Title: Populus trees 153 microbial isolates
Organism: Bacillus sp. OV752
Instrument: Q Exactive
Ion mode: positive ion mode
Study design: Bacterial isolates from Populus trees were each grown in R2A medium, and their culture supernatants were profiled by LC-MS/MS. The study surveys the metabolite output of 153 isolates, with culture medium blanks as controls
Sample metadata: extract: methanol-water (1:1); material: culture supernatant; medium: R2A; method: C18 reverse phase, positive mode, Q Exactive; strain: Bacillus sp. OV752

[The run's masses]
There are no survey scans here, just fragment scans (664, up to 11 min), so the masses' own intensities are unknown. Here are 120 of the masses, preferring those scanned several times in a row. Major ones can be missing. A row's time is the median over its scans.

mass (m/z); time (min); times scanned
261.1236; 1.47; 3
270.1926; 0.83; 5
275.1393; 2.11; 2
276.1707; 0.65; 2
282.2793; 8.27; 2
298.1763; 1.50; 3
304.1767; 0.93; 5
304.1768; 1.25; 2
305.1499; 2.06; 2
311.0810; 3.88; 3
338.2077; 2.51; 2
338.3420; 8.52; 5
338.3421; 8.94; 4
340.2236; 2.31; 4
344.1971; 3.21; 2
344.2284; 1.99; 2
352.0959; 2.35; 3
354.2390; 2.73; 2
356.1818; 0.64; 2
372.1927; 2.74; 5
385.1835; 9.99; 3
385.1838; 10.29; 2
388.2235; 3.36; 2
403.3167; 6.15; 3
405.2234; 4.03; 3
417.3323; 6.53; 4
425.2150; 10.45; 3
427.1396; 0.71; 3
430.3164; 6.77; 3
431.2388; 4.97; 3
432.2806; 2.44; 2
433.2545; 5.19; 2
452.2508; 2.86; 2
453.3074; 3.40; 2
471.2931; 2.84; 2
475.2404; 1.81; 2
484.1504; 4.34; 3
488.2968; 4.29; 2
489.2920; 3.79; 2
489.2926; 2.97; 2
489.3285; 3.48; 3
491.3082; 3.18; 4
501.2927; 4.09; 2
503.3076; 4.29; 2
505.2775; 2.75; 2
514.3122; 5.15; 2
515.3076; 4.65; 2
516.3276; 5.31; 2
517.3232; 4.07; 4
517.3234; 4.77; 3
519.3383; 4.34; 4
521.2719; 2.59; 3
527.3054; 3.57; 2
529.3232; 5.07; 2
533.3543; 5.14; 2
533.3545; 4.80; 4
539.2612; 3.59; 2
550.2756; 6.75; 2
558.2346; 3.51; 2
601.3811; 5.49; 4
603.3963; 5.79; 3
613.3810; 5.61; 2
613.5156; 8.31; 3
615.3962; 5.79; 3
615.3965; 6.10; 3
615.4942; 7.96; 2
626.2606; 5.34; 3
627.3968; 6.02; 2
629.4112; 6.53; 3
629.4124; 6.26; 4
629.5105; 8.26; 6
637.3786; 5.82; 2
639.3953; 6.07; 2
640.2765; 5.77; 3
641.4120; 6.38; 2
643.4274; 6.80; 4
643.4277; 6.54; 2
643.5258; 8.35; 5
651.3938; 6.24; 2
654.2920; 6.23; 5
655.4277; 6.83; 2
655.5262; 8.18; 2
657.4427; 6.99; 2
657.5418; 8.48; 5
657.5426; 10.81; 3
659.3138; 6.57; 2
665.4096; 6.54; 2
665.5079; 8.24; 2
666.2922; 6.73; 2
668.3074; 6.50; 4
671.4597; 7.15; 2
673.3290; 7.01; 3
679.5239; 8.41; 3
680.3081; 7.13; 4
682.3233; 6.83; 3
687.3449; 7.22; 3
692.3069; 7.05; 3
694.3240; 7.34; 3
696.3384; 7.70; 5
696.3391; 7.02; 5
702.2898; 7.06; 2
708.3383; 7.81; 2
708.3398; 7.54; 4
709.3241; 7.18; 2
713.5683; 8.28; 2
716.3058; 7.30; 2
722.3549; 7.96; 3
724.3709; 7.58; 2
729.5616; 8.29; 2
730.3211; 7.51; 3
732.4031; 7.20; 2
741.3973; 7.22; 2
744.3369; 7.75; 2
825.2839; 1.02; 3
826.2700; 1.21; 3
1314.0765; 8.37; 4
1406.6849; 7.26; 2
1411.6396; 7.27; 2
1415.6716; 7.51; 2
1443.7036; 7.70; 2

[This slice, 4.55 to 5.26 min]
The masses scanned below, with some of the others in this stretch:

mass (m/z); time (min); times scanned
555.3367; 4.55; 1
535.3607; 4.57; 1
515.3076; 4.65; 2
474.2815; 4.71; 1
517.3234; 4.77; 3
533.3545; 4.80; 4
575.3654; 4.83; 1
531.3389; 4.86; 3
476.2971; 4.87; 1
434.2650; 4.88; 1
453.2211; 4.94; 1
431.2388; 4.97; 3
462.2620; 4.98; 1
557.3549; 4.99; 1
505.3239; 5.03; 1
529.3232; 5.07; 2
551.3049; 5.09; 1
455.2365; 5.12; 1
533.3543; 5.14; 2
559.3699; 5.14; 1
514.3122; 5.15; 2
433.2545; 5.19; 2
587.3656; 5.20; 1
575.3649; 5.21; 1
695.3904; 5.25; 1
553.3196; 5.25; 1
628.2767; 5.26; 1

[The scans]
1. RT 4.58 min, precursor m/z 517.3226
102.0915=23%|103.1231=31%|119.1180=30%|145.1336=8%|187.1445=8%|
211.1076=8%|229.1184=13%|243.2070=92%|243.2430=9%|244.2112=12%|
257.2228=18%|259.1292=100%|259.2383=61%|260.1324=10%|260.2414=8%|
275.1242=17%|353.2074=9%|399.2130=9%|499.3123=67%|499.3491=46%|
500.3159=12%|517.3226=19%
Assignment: Best ion formula, uncertain: C24H45N4O8+. This scan alone may not settle the call.
Fragment ions:
- 102.0915 C5H12NO+
- 103.1231 C5H15N2+
- 119.1180 C5H15N2O+
- 145.1336 C7H17N2O+
- 187.1445 C9H19N2O2+
- 211.1076 C10H15N2O3+
- 229.1184 C10H17N2O4+
- 243.2070 C13H27N2O2+
- 243.2430 C14H31N2O+
- 257.2228 C14H29N2O2+
- 259.1292 C11H19N2O5+
- 259.2383 C14H31N2O2+
- 275.1242 C11H19N2O6+
- 353.2074 C18H29N2O5+
- 399.2130 C19H31N2O7+
- 499.3123 C24H43N4O7+ loss of H2O
- 517.3226 precursor

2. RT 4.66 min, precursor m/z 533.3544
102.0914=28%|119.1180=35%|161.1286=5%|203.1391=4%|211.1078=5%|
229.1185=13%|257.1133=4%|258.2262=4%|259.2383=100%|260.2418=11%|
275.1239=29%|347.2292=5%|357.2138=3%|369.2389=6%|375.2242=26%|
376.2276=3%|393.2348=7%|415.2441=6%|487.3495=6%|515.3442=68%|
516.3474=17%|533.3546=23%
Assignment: C25H49N4O8+; most likely C25H48N4O8 as [M+H]+. No structure assigned. Class: Fatty Acyls.
Fragment ions:
- 102.0914 C5H12NO+
- 119.1180 C5H15N2O+
- 161.1286 C7H17N2O2+
- 211.1078 C10H15N2O3+
- 229.1185 C10H17N2O4+
- 257.1133 C11H17N2O5+
- 259.2383 C14H31N2O2+
- 275.1239 C11H19N2O6+
- 347.2292 C15H31N4O5+
- 369.2389 C19H33N2O5+
- 375.2242 C16H31N4O6+
- 393.2348 C16H33N4O7+
- 415.2441 C20H35N2O7+
- 487.3495 C24H47N4O6+ loss of CH2O2
- 515.3442 C25H47N4O7+ loss of H2O
- 533.3546 precursor

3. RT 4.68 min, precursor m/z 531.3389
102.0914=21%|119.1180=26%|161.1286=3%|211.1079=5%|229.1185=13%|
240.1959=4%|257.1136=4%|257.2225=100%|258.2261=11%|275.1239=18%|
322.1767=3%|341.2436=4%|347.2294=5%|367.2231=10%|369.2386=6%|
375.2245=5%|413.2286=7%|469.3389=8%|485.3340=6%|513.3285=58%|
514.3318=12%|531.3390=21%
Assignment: C25H47N4O8+; most likely C25H46N4O8 as [M+H]+. No structure assigned. Class: Fatty Acyls.
Fragment ions:
- 102.0914 C5H12NO+
- 119.1180 C5H15N2O+
- 211.1079 C10H15N2O3+
- 229.1185 C10H17N2O4+
- 240.1959 C14H26NO2+
- 257.2225 C14H29N2O2+
- 275.1239 C11H19N2O6+
- 341.2436 C18H33N2O4+
- 347.2294 C15H31N4O5+
- 367.2231 C19H31N2O5+
- 369.2386 C19H33N2O5+
- 375.2245 C16H31N4O6+
- 413.2286 C20H33N2O7+
- 469.3389 C24H45N4O5+ loss of CH2O3
- 485.3340 C24H45N4O6+ loss of CH2O2
- 513.3285 C25H45N4O7+ loss of H2O
- 531.3390 precursor

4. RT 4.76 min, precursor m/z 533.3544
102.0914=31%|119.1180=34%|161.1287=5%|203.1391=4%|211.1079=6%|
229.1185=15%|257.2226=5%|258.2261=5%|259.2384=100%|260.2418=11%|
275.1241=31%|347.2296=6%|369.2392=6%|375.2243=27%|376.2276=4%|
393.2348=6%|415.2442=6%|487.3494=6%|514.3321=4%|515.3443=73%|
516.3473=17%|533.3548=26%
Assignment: C25H49N4O8+; most likely C25H48N4O8 as [M+H]+. No structure assigned. Class: Fatty Acyls.
Fragment ions:
- 102.0914 C5H12NO+
- 119.1180 C5H15N2O+
- 161.1287 C7H17N2O2+
- 211.1079 C10H15N2O3+
- 229.1185 C10H17N2O4+
- 257.2226 C14H29N2O2+
- 259.2384 C14H31N2O2+
- 275.1241 C11H19N2O6+
- 347.2296 C15H31N4O5+
- 369.2392 C19H33N2O5+
- 375.2243 C16H31N4O6+
- 393.2348 C16H33N4O7+
- 415.2442 C20H35N2O7+
- 487.3494 C24H47N4O6+ loss of CH2O2
- 515.3443 C25H47N4O7+ loss of H2O
- 533.3548 precursor

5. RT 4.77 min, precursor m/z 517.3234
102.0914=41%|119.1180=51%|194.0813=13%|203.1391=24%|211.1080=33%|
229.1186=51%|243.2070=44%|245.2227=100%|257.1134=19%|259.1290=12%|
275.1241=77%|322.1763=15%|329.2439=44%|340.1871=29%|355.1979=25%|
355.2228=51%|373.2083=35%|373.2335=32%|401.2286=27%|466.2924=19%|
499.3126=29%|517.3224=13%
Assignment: C24H45N4O8+; most likely C24H44N4O8 as [M+H]+. No structure assigned. Class: Fatty Acyls.
Fragment ions:
- 102.0914 C5H12NO+
- 119.1180 C5H15N2O+
- 194.0813 C10H12NO3+
- 203.1391 C9H19N2O3+
- 211.1080 C10H15N2O3+
- 229.1186 C10H17N2O4+
- 243.2070 C13H27N2O2+
- 245.2227 C13H29N2O2+
- 257.1134 C11H17N2O5+
- 259.1290 C11H19N2O5+
- 275.1241 C11H19N2O6+
- 329.2439 C17H33N2O4+
- 340.1871 C16H26N3O5+
- 355.1979 C16H27N4O5+
- 355.2228 C18H31N2O5+
- 373.2083 C16H29N4O6+
- 373.2335 C18H33N2O6+
- 401.2286 C19H33N2O7+
- 499.3126 C24H43N4O7+ loss of H2O
- 517.3224 precursor

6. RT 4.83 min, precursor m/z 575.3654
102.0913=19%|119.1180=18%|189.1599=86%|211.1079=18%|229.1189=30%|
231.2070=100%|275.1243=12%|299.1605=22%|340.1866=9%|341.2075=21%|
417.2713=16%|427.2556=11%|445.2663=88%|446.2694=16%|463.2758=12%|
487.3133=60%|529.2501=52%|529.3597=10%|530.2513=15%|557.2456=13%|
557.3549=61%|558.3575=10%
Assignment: Best ion formula, uncertain: C27H51N4O9+.
Fragment ions:
- 102.0913 C5H12NO+
- 119.1180 C5H15N2O+
- 189.1599 C9H21N2O2+
- 211.1079 C10H15N2O3+
- 229.1189 C10H17N2O4+
- 231.2070 C12H27N2O2+
- 275.1243 C11H19N2O6+
- 299.1605 C14H23N2O5+
- 340.1866 C16H26N3O5+
- 341.2075 C17H29N2O5+
- 417.2713 C19H37N4O6+
- 427.2556 C20H35N4O6+
- 445.2663 C20H37N4O7+
- 463.2758 C20H39N4O8+
- 487.3133 C23H43N4O7+ loss of C4H8O2
- 529.3597 C26H49N4O7+ loss of CH2O2
- 557.3549 C27H49N4O8+ loss of H2O

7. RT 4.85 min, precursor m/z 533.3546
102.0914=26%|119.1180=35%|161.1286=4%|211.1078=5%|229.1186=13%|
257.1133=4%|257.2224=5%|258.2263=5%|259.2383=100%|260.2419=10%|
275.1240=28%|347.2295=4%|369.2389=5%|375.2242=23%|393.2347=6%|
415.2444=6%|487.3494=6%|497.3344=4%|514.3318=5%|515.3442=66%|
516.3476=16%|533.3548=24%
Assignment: C25H49N4O8+; most likely C25H48N4O8 as [M+H]+. No structure assigned. Class: Fatty Acyls.
Fragment ions:
- 102.0914 C5H12NO+
- 119.1180 C5H15N2O+
- 161.1286 C7H17N2O2+
- 211.1078 C10H15N2O3+
- 229.1186 C10H17N2O4+
- 257.1133 C11H17N2O5+
- 257.2224 C14H29N2O2+
- 259.2383 C14H31N2O2+
- 275.1240 C11H19N2O6+
- 347.2295 C15H31N4O5+
- 369.2389 C19H33N2O5+
- 375.2242 C16H31N4O6+
- 393.2347 C16H33N4O7+
- 415.2444 C20H35N2O7+
- 487.3494 C24H47N4O6+ loss of CH2O2
- 515.3442 C25H47N4O7+ loss of H2O
- 533.3548 precursor

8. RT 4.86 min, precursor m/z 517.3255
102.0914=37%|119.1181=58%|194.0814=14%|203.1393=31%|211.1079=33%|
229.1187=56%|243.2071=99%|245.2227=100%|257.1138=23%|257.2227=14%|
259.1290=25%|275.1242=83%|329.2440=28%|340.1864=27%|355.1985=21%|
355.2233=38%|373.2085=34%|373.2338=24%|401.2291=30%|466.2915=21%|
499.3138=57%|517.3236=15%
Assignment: C24H45N4O8+; most likely C24H44N4O8 as [M+H]+. No structure assigned. Class: Fatty Acyls.
Fragment ions:
- 102.0914 C5H12NO+
- 119.1181 C5H15N2O+
- 194.0814 C10H12NO3+
- 203.1393 C9H19N2O3+
- 211.1079 C10H15N2O3+
- 229.1187 C10H17N2O4+
- 243.2071 C13H27N2O2+
- 245.2227 C13H29N2O2+
- 257.1138 C11H17N2O5+
- 257.2227 C14H29N2O2+
- 259.1290 C11H19N2O5+
- 275.1242 C11H19N2O6+
- 329.2440 C17H33N2O4+
- 340.1864 C16H26N3O5+
- 355.1985 C16H27N4O5+
- 355.2233 C18H31N2O5+
- 373.2085 C16H29N4O6+
- 373.2338 C18H33N2O6+
- 401.2291 C19H33N2O7+
- 499.3138 C24H43N4O7+ loss of H2O
- 517.3236 precursor

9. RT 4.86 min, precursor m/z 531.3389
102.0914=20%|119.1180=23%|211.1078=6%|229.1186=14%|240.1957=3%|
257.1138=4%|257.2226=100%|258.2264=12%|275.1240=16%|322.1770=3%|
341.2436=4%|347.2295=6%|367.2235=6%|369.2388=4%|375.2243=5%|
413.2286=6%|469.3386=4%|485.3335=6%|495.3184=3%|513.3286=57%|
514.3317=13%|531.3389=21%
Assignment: C25H47N4O8+; most likely C25H46N4O8 as [M+H]+. No structure assigned. Class: Fatty Acyls.
Fragment ions:
- 102.0914 C5H12NO+
- 119.1180 C5H15N2O+
- 211.1078 C10H15N2O3+
- 229.1186 C10H17N2O4+
- 257.2226 C14H29N2O2+
- 275.1240 C11H19N2O6+
- 341.2436 C18H33N2O4+
- 347.2295 C15H31N4O5+
- 367.2235 C19H31N2O5+
- 375.2243 C16H31N4O6+
- 413.2286 C20H33N2O7+
- 469.3386 C24H45N4O5+ loss of CH2O3
- 485.3335 C24H45N4O6+ loss of CH2O2
- 513.3286 C25H45N4O7+ loss of H2O
- 531.3389 precursor

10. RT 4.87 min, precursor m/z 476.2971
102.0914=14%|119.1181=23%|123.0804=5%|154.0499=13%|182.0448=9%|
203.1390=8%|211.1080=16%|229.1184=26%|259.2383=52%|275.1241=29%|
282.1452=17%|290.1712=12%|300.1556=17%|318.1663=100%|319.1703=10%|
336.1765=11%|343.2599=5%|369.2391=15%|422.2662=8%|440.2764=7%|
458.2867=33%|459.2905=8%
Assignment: Best ion formula, uncertain: C22H42N3O8+. Another ion of the same compound would help confirm this.
Fragment ions:
- 102.0914 C5H12NO+
- 119.1181 C5H15N2O+
- 123.0804 C8H11O+
- 154.0499 C7H8NO3+
- 182.0448 C8H8NO4+
- 203.1390 C9H19N2O3+
- 211.1080 C10H15N2O3+
- 229.1184 C10H17N2O4+
- 259.2383 C14H31N2O2+
- 275.1241 C11H19N2O6+
- 290.1712 C12H24N3O5+
- 300.1556 C13H22N3O5+
- 318.1663 C13H24N3O6+
- 336.1765 C13H26N3O7+
- 343.2599 C18H35N2O4+
- 369.2391 C19H33N2O5+
- 422.2662 C22H36N3O5+ loss of 3 H2O
- 440.2764 C22H38N3O6+ loss of 2 H2O
- 458.2867 C22H40N3O7+ loss of H2O

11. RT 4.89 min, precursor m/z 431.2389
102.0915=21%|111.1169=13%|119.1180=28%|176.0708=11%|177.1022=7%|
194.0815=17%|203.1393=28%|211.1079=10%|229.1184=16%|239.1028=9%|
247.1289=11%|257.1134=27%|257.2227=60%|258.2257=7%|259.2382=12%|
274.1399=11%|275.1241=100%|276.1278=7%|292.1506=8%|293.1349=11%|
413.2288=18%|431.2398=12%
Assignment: C20H35N2O8+; most likely C20H34N2O8 as [M+H]+. No structure assigned.
Fragment ions:
- 102.0915 C5H12NO+
- 111.1169 C8H15+
- 119.1180 C5H15N2O+
- 176.0708 C10H10NO2+
- 177.1022 C10H13N2O+
- 194.0815 C10H12NO3+
- 203.1393 C9H19N2O3+
- 211.1079 C10H15N2O3+
- 229.1184 C10H17N2O4+
- 239.1028 C11H15N2O4+
- 247.1289 C10H19N2O5+
- 257.1134 C11H17N2O5+
- 257.2227 C14H29N2O2+
- 259.2382 C14H31N2O2+
- 275.1241 C11H19N2O6+
- 293.1349 C11H21N2O7+
- 413.2288 C20H33N2O7+ loss of H2O
- 431.2398 precursor

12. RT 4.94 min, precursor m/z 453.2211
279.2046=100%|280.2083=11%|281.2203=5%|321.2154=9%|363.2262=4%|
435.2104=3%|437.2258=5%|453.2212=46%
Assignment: Elutes with scan 11, and the two masses fit one molecule, C20H34N2O8, as [M+H]+ there and [M+Na]+ here. The ion is then C20H34N2NaO8+.
Fragment ions:
- 279.2046 C14H28N2NaO2+
- 281.2203 C14H30N2NaO2+
- 321.2154 C16H30N2NaO3+
- 453.2212 precursor

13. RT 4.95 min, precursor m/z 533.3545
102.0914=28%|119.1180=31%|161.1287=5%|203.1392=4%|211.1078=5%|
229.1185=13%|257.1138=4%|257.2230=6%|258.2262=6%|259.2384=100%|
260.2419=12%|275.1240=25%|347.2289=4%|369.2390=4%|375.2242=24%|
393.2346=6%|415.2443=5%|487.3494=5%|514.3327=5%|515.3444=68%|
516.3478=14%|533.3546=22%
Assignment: C25H49N4O8+; most likely C25H48N4O8 as [M+H]+. No structure assigned. Class: Fatty Acyls.
Fragment ions:
- 102.0914 C5H12NO+
- 119.1180 C5H15N2O+
- 161.1287 C7H17N2O2+
- 203.1392 C9H19N2O3+
- 211.1078 C10H15N2O3+
- 229.1185 C10H17N2O4+
- 257.1138 C11H17N2O5+
- 257.2230 C14H29N2O2+
- 259.2384 C14H31N2O2+
- 275.1240 C11H19N2O6+
- 375.2242 C16H31N4O6+
- 393.2346 C16H33N4O7+
- 415.2443 C20H35N2O7+
- 487.3494 C24H47N4O6+ loss of CH2O2
- 515.3444 C25H47N4O7+ loss of H2O
- 533.3546 precursor

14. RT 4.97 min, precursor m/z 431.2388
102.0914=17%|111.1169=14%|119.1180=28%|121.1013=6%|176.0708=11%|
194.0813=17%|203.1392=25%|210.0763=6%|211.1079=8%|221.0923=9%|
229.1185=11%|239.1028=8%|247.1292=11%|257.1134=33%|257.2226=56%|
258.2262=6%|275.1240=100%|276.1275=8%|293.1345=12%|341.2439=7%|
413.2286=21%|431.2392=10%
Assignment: C20H35N2O8+; most likely C20H34N2O8 as [M+H]+. No structure assigned.
Fragment ions:
- 102.0914 C5H12NO+
- 111.1169 C8H15+
- 119.1180 C5H15N2O+
- 121.1013 C9H13+
- 176.0708 C10H10NO2+
- 194.0813 C10H12NO3+
- 203.1392 C9H19N2O3+
- 210.0763 C10H12NO4+
- 211.1079 C10H15N2O3+
- 221.0923 C11H13N2O3+
- 229.1185 C10H17N2O4+
- 239.1028 C11H15N2O4+
- 247.1292 C10H19N2O5+
- 257.1134 C11H17N2O5+
- 257.2226 C14H29N2O2+
- 275.1240 C11H19N2O6+
- 293.1345 C11H21N2O7+
- 341.2439 C18H33N2O4+ loss of C2H2O4
- 413.2286 C20H33N2O7+ loss of H2O
- 431.2392 precursor

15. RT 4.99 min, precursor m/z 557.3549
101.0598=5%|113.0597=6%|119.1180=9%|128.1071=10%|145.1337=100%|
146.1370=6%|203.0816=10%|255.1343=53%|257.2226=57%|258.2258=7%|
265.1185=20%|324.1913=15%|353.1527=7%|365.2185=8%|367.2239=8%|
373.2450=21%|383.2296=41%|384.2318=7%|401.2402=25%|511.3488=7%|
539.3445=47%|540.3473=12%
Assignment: C27H49N4O8+; most likely C27H48N4O8 as [M+H]+. No structure assigned. Class: Fatty Acyls.
Fragment ions:
- 101.0598 C5H9O2+
- 113.0597 C6H9O2+
- 119.1180 C5H15N2O+
- 128.1071 C7H14NO+
- 145.1337 C7H17N2O+
- 203.0816 C11H11N2O2+
- 255.1343 C12H19N2O4+
- 257.2226 C14H29N2O2+
- 265.1185 C13H17N2O4+
- 324.1913 C16H26N3O4+
- 367.2239 C19H31N2O5+
- 373.2450 C17H33N4O5+
- 383.2296 C18H31N4O5+
- 401.2402 C18H33N4O6+
- 511.3488 C26H47N4O6+ loss of CH2O2
- 539.3445 C27H47N4O7+ loss of H2O

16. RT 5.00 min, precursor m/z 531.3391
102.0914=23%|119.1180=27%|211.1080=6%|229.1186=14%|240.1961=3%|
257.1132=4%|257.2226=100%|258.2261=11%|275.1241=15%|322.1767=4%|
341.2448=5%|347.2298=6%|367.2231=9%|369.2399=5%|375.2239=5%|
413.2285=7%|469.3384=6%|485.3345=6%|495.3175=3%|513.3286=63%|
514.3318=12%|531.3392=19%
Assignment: C25H47N4O8+; most likely C25H46N4O8 as [M+H]+. No structure assigned. Class: Fatty Acyls.
Fragment ions:
- 102.0914 C5H12NO+
- 119.1180 C5H15N2O+
- 211.1080 C10H15N2O3+
- 229.1186 C10H17N2O4+
- 257.1132 C11H17N2O5+
- 257.2226 C14H29N2O2+
- 275.1241 C11H19N2O6+
- 341.2448 C18H33N2O4+
- 347.2298 C15H31N4O5+
- 367.2231 C19H31N2O5+
- 369.2399 C19H33N2O5+
- 375.2239 C16H31N4O6+
- 413.2285 C20H33N2O7+
- 469.3384 C24H45N4O5+ loss of CH2O3
- 485.3345 C24H45N4O6+ loss of CH2O2
- 513.3286 C25H45N4O7+ loss of H2O
- 531.3392 precursor

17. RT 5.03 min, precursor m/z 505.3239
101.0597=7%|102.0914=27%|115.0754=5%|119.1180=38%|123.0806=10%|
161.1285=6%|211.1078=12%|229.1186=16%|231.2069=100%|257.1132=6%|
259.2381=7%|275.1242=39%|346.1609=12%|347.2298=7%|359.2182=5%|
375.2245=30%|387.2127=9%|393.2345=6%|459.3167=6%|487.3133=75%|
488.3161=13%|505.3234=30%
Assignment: C23H45N4O8+; most likely C23H44N4O8 as [M+H]+. No structure assigned. Class: Fatty Acyls.
Fragment ions:
- 101.0597 C5H9O2+
- 102.0914 C5H12NO+
- 115.0754 C6H11O2+
- 119.1180 C5H15N2O+
- 123.0806 C8H11O+
- 161.1285 C7H17N2O2+
- 211.1078 C10H15N2O3+
- 229.1186 C10H17N2O4+
- 231.2069 C12H27N2O2+
- 257.1132 C11H17N2O5+
- 259.2381 C14H31N2O2+
- 275.1242 C11H19N2O6+
- 346.1609 C14H24N3O7+
- 347.2298 C15H31N4O5+
- 359.2182 C17H31N2O6+
- 375.2245 C16H31N4O6+
- 387.2127 C18H31N2O7+
- 393.2345 C16H33N4O7+
- 459.3167 C22H43N4O6+ loss of CH2O2
- 487.3133 C23H43N4O7+ loss of H2O
- 505.3234 precursor

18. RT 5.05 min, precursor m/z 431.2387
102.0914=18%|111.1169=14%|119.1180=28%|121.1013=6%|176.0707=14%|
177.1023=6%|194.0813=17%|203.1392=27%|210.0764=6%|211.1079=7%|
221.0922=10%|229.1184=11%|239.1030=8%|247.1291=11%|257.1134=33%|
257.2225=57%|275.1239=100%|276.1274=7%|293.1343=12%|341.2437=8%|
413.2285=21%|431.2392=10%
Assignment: C20H35N2O8+; most likely C20H34N2O8 as [M+H]+. No structure assigned.
Fragment ions:
- 102.0914 C5H12NO+
- 111.1169 C8H15+
- 119.1180 C5H15N2O+
- 121.1013 C9H13+
- 176.0707 C10H10NO2+
- 177.1023 C10H13N2O+
- 194.0813 C10H12NO3+
- 203.1392 C9H19N2O3+
- 210.0764 C10H12NO4+
- 211.1079 C10H15N2O3+
- 221.0922 C11H13N2O3+
- 229.1184 C10H17N2O4+
- 239.1030 C11H15N2O4+
- 247.1291 C10H19N2O5+
- 257.1134 C11H17N2O5+
- 257.2225 C14H29N2O2+
- 275.1239 C11H19N2O6+
- 293.1343 C11H21N2O7+
- 341.2437 C18H33N2O4+ loss of C2H2O4
- 413.2285 C20H33N2O7+ loss of H2O
- 431.2392 precursor

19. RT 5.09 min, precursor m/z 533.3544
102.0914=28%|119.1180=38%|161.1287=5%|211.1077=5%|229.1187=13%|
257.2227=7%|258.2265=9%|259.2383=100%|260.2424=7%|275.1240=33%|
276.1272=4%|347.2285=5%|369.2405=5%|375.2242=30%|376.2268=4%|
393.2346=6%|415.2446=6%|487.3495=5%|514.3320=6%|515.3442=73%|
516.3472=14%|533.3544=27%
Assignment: C25H49N4O8+; most likely C25H48N4O8 as [M+H]+. No structure assigned. Class: Fatty Acyls.
Fragment ions:
- 102.0914 C5H12NO+
- 119.1180 C5H15N2O+
- 161.1287 C7H17N2O2+
- 211.1077 C10H15N2O3+
- 229.1187 C10H17N2O4+
- 257.2227 C14H29N2O2+
- 259.2383 C14H31N2O2+
- 275.1240 C11H19N2O6+
- 347.2285 C15H31N4O5+
- 375.2242 C16H31N4O6+
- 393.2346 C16H33N4O7+
- 415.2446 C20H35N2O7+
- 487.3495 C24H47N4O6+ loss of CH2O2
- 515.3442 C25H47N4O7+ loss of H2O
- 533.3544 precursor

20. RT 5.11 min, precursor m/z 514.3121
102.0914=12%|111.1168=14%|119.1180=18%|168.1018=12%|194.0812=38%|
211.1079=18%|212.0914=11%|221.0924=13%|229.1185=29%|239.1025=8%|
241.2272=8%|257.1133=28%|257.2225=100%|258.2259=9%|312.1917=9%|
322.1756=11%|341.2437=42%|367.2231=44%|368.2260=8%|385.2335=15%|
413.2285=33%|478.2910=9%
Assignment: Best ion formula, uncertain: C25H44N3O8+.
Fragment ions:
- 102.0914 C5H12NO+
- 111.1168 C8H15+
- 119.1180 C5H15N2O+
- 168.1018 C9H14NO2+
- 194.0812 C10H12NO3+
- 211.1079 C10H15N2O3+
- 212.0914 C10H14NO4+
- 221.0924 C11H13N2O3+
- 229.1185 C10H17N2O4+
- 239.1025 C11H15N2O4+
- 241.2272 C14H29N2O+
- 257.1133 C11H17N2O5+
- 257.2225 C14H29N2O2+
- 312.1917 C15H26N3O4+
- 322.1756 C16H24N3O4+
- 341.2437 C18H33N2O4+
- 367.2231 C19H31N2O5+
- 385.2335 C19H33N2O6+
- 413.2285 C20H33N2O7+
- 478.2910 C25H40N3O6+ loss of 2 H2O

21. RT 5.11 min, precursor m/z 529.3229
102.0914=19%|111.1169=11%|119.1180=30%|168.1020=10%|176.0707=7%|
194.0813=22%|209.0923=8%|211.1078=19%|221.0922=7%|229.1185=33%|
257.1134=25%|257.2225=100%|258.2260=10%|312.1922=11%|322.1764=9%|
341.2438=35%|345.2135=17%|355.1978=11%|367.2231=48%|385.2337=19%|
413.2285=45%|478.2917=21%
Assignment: Low-mass fragments fit 119.1180 C5H15N2O+, 111.1169 C8H15+, 102.0914 C5H12NO+. Candidate ion formulas, none certain: C25H45N4O8+ 0.34. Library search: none.

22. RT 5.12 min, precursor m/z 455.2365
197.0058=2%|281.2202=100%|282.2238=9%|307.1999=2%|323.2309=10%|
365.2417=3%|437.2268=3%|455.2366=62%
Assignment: C20H36N2NaO8+; most likely C20H36N2O8 as [M+Na]+. No structure assigned.
Fragment ions:
- 281.2202 C14H30N2NaO2+
- 323.2309 C16H32N2NaO3+
- 455.2366 precursor

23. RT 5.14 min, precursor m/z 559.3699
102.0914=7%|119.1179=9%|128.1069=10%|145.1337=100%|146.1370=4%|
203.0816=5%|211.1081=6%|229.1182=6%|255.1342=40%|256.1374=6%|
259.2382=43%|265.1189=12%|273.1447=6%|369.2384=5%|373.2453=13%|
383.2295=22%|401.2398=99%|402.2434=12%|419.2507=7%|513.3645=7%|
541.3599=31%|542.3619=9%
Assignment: C27H51N4O8+; most likely C27H50N4O8 as [M+H]+. No structure assigned. Class: Fatty Acyls.
Fragment ions:
- 102.0914 C5H12NO+
- 119.1179 C5H15N2O+
- 128.1069 C7H14NO+
- 145.1337 C7H17N2O+
- 203.0816 C11H11N2O2+
- 211.1081 C10H15N2O3+
- 229.1182 C10H17N2O4+
- 255.1342 C12H19N2O4+
- 259.2382 C14H31N2O2+
- 265.1189 C13H17N2O4+
- 273.1447 C12H21N2O5+
- 369.2384 C19H33N2O5+
- 373.2453 C17H33N4O5+
- 383.2295 C18H31N4O5+
- 401.2398 C18H33N4O6+
- 419.2507 C18H35N4O7+
- 513.3645 C26H49N4O6+ loss of CH2O2
- 541.3599 C27H49N4O7+ loss of H2O

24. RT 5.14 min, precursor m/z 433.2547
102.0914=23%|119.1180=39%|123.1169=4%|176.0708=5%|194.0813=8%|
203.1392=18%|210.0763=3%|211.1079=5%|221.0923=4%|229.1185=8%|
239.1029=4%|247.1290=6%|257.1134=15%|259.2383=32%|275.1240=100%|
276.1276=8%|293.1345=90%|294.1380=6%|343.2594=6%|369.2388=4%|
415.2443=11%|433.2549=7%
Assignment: Appears at about the same time as scan 22, and together they fit one molecule, C20H36N2O8, as [M+Na]+ there and [M+H]+ here. The ion is then C20H37N2O8+.
Fragment ions:
- 102.0914 C5H12NO+
- 119.1180 C5H15N2O+
- 123.1169 C9H15+
- 176.0708 C10H10NO2+
- 194.0813 C10H12NO3+
- 203.1392 C9H19N2O3+
- 211.1079 C10H15N2O3+
- 229.1185 C10H17N2O4+
- 247.1290 C10H19N2O5+
- 257.1134 C11H17N2O5+
- 259.2383 C14H31N2O2+
- 275.1240 C11H19N2O6+
- 293.1345 C11H21N2O7+
- 343.2594 C18H35N2O4+ loss of C2H2O4
- 369.2388 C19H33N2O5+ loss of CH2O2 + H2O
- 415.2443 C20H35N2O7+ loss of H2O
- 433.2549 precursor

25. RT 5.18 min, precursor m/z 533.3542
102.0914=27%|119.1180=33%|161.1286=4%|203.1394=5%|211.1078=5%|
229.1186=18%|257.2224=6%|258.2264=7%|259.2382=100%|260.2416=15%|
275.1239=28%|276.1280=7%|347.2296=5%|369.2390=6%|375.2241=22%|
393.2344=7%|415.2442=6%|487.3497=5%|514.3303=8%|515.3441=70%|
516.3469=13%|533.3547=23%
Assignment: C25H49N4O8+; most likely C25H48N4O8 as [M+H]+. No structure assigned. Class: Fatty Acyls.
Fragment ions:
- 102.0914 C5H12NO+
- 119.1180 C5H15N2O+
- 161.1286 C7H17N2O2+
- 203.1394 C9H19N2O3+
- 211.1078 C10H15N2O3+
- 229.1186 C10H17N2O4+
- 257.2224 C14H29N2O2+
- 259.2382 C14H31N2O2+
- 275.1239 C11H19N2O6+
- 347.2296 C15H31N4O5+
- 369.2390 C19H33N2O5+
- 375.2241 C16H31N4O6+
- 393.2344 C16H33N4O7+
- 415.2442 C20H35N2O7+
- 487.3497 C24H47N4O6+ loss of CH2O2
- 515.3441 C25H47N4O7+ loss of H2O
- 533.3547 precursor

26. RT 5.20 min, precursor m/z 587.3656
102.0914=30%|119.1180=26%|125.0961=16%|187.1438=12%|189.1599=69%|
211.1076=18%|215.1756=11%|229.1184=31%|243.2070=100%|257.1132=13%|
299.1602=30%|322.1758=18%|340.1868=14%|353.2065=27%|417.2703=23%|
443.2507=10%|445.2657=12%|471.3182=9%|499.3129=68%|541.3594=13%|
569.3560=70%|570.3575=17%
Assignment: C28H51N4O9+; most likely C28H50N4O9 as [M+H]+. No structure assigned. Class: Fatty Acyls.
Candidates for C28H50N4O9 [M+H]+, with the chance of each:
- CCCCCC=CC(=O)N(O)CCCCCNC(=O)CC(O)(CC(=O)NCCCCCN(O)C(=O)CCC)C(=O)O (in silico) (10%)
- not listed (90%)
Fragment ions:
- 102.0914 C5H12NO+
- 119.1180 C5H15N2O+
- 125.0961 C8H13O+
- 187.1438 C9H19N2O2+
- 189.1599 C9H21N2O2+
- 211.1076 C10H15N2O3+
- 215.1756 C11H23N2O2+
- 229.1184 C10H17N2O4+
- 243.2070 C13H27N2O2+
- 257.1132 C11H17N2O5+
- 299.1602 C14H23N2O5+
- 322.1758 C16H24N3O4+
- 340.1868 C16H26N3O5+
- 353.2065 C18H29N2O5+
- 417.2703 C19H37N4O6+
- 443.2507 C20H35N4O7+
- 445.2657 C20H37N4O7+
- 471.3182 C23H43N4O6+
- 499.3129 C24H43N4O7+ loss of C4H8O2
- 541.3594 C27H49N4O7+ loss of CH2O2
- 569.3560 C28H49N4O8+ loss of H2O

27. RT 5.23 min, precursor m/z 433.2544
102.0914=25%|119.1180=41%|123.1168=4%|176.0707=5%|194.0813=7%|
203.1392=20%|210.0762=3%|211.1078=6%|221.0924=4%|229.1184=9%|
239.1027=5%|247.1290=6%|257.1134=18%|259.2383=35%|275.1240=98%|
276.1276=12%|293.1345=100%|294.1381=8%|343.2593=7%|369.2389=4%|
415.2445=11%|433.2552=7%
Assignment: Comes out with scan 22, and the two masses fit one molecule, C20H36N2O8, as [M+Na]+ there and [M+H]+ here. That would make the ion C20H37N2O8+.
Fragment ions:
- 102.0914 C5H12NO+
- 119.1180 C5H15N2O+
- 176.0707 C10H10NO2+
- 194.0813 C10H12NO3+
- 203.1392 C9H19N2O3+
- 211.1078 C10H15N2O3+
- 229.1184 C10H17N2O4+
- 247.1290 C10H19N2O5+
- 257.1134 C11H17N2O5+
- 259.2383 C14H31N2O2+
- 275.1240 C11H19N2O6+
- 293.1345 C11H21N2O7+
- 343.2593 C18H35N2O4+ loss of C2H2O4
- 369.2389 C19H33N2O5+ loss of CH2O2 + H2O
- 415.2445 C20H35N2O7+ loss of H2O
- 433.2552 precursor

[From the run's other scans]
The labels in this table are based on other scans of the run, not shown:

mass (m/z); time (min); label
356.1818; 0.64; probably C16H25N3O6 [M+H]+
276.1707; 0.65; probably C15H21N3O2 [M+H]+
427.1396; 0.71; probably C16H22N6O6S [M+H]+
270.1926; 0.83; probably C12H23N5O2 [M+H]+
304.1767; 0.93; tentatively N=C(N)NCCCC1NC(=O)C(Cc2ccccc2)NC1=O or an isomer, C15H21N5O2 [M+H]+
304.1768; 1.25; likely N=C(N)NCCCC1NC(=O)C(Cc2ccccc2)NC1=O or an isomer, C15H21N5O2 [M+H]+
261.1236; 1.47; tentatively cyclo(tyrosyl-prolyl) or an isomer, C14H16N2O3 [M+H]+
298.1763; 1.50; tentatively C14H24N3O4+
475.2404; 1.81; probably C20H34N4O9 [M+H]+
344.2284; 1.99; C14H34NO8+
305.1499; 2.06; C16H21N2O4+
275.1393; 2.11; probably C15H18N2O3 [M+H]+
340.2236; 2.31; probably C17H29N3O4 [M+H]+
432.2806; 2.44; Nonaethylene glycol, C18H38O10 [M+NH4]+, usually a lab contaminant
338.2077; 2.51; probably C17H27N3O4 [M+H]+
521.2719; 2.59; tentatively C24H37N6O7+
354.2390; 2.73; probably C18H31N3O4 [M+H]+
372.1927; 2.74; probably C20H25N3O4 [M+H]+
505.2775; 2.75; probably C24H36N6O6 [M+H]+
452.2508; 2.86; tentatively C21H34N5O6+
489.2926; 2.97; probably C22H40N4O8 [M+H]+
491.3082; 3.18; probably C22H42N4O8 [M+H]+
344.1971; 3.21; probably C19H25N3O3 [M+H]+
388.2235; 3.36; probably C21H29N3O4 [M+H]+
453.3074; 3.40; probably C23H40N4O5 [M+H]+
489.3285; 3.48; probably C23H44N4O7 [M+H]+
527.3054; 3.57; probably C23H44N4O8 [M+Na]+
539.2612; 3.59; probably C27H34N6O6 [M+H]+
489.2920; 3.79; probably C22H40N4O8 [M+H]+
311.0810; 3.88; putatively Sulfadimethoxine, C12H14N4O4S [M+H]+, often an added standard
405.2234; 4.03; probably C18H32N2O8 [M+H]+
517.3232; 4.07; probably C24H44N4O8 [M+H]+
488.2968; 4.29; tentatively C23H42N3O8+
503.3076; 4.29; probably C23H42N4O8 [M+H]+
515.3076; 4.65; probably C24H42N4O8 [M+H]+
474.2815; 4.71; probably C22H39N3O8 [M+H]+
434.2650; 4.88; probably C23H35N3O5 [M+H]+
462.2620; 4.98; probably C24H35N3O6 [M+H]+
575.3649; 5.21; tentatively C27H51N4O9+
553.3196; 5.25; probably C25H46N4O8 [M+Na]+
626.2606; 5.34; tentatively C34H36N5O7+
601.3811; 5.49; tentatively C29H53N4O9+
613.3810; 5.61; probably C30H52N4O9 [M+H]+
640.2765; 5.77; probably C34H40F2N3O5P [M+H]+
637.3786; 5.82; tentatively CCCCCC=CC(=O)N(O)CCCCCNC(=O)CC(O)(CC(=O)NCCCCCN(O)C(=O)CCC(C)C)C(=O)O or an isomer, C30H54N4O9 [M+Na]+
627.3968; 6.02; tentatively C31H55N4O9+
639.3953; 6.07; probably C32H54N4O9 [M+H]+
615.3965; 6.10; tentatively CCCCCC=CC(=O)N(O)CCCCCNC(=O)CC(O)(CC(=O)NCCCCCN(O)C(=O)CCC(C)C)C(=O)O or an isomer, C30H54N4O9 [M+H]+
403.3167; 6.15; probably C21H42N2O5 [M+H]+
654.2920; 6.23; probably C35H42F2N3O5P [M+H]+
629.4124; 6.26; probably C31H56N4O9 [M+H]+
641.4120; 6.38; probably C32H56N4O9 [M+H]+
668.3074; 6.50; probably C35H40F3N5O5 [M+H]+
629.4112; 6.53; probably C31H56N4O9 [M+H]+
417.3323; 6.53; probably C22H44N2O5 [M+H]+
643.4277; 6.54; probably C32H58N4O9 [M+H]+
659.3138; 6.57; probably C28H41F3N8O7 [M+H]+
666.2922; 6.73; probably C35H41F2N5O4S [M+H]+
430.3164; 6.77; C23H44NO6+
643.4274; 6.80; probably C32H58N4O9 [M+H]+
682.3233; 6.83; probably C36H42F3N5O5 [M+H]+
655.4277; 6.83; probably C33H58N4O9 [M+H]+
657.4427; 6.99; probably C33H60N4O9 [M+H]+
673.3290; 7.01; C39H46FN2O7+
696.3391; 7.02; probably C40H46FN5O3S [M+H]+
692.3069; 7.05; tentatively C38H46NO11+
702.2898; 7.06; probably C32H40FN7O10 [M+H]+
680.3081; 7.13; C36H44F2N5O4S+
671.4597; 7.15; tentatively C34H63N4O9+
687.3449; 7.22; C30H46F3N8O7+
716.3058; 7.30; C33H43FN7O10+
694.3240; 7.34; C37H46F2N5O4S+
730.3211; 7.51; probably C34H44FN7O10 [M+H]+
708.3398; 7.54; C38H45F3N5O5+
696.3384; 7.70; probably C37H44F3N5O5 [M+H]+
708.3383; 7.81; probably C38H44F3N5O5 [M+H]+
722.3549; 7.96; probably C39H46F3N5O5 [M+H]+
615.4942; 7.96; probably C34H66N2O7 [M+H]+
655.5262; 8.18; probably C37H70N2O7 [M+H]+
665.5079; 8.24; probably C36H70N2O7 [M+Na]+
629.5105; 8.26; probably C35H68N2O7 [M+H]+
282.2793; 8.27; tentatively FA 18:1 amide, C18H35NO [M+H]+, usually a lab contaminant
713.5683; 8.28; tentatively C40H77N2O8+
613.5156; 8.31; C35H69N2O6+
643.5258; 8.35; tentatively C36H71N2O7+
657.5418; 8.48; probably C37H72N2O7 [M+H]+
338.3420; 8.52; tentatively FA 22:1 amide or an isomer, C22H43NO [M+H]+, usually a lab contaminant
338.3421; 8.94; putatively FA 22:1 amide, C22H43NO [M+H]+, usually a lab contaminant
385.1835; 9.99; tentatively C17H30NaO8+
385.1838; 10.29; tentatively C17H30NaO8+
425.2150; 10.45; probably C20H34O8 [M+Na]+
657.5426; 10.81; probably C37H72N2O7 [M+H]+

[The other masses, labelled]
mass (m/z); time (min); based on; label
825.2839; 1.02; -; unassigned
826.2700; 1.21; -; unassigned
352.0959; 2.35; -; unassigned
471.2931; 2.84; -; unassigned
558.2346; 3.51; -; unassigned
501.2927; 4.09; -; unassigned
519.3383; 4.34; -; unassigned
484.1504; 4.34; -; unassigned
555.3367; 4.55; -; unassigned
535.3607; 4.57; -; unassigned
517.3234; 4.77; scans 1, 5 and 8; probably C24H44N4O8 [M+H]+
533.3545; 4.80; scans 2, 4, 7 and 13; probably C25H48N4O8 [M+H]+
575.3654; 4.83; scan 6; tentatively C27H51N4O9+
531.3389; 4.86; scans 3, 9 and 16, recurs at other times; probably C25H46N4O8 [M+H]+ (perhaps background, or a peak's tail)
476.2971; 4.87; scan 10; tentatively C22H42N3O8+
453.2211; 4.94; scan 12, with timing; probably [M+Na]+ of the molecule that gives 431.2388 (C20H34N2O8)
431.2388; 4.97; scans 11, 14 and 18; probably C20H34N2O8 [M+H]+
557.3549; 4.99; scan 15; probably C27H48N4O8 [M+H]+
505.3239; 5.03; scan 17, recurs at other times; probably C23H44N4O8 [M+H]+ (perhaps background, or a peak's tail)
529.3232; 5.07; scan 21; unassigned
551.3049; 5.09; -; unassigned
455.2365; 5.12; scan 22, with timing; probably [M+Na]+ of the molecule that gives 433.2545 (C20H36N2O8)
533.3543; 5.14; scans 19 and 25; probably C25H48N4O8 [M+H]+
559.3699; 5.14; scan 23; probably C27H50N4O8 [M+H]+
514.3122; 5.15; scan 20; tentatively C25H44N3O8+
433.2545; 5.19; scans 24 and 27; probably C20H36N2O8 [M+H]+
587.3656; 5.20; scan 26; probably C28H50N4O9 [M+H]+
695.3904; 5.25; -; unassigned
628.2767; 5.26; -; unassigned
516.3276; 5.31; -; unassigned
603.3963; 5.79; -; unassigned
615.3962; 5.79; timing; probably [M+H]+ of the molecule that gives 637.3786 (C30H54N4O9)
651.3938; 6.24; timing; probably [M+Na]+ of the molecule that gives 629.4124 (C31H56N4O9)
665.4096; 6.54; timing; probably [M+Na]+ of the molecule that gives 643.4277 (C32H58N4O9)
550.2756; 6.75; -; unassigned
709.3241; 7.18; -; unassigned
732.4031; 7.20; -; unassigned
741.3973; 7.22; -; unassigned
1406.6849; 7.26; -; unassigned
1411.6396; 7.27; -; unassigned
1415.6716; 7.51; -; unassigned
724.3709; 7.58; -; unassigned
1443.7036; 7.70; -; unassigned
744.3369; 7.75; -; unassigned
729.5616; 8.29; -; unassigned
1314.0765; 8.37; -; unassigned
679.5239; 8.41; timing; probably [M+Na]+ of the molecule that gives 657.5418 (C37H72N2O7)

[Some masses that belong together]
- At 4.97 min, 2 masses probably come from one molecule, C20H34N2O8: 431.2388 [M+H]+ and 453.2211 [M+Na]+.
- At 5.19 min, 2 masses probably come from one molecule, C20H36N2O8: 433.2545 [M+H]+ and 455.2365 [M+Na]+.
- At 5.82 min, 2 masses probably come from one molecule, tentatively CCCCCC=CC(=O)N(O)CCCCCNC(=O)CC(O)(CC(=O)NCCCCCN(O)C(=O)CCC(C)C)C(=O)O or an isomer (C30H54N4O9): 637.3786 [M+Na]+ and 615.3962 [M+H]+.
- At 6.26 min, 2 masses probably come from one molecule, C31H56N4O9: 629.4124 [M+H]+ and 651.3938 [M+Na]+.
- At 6.54 min, 2 masses probably come from one molecule, C32H58N4O9: 643.4277 [M+H]+ and 665.4096 [M+Na]+.
- At 8.48 min, 2 masses probably come from one molecule, C37H72N2O7: 657.5418 [M+H]+ and 679.5239 [M+Na]+.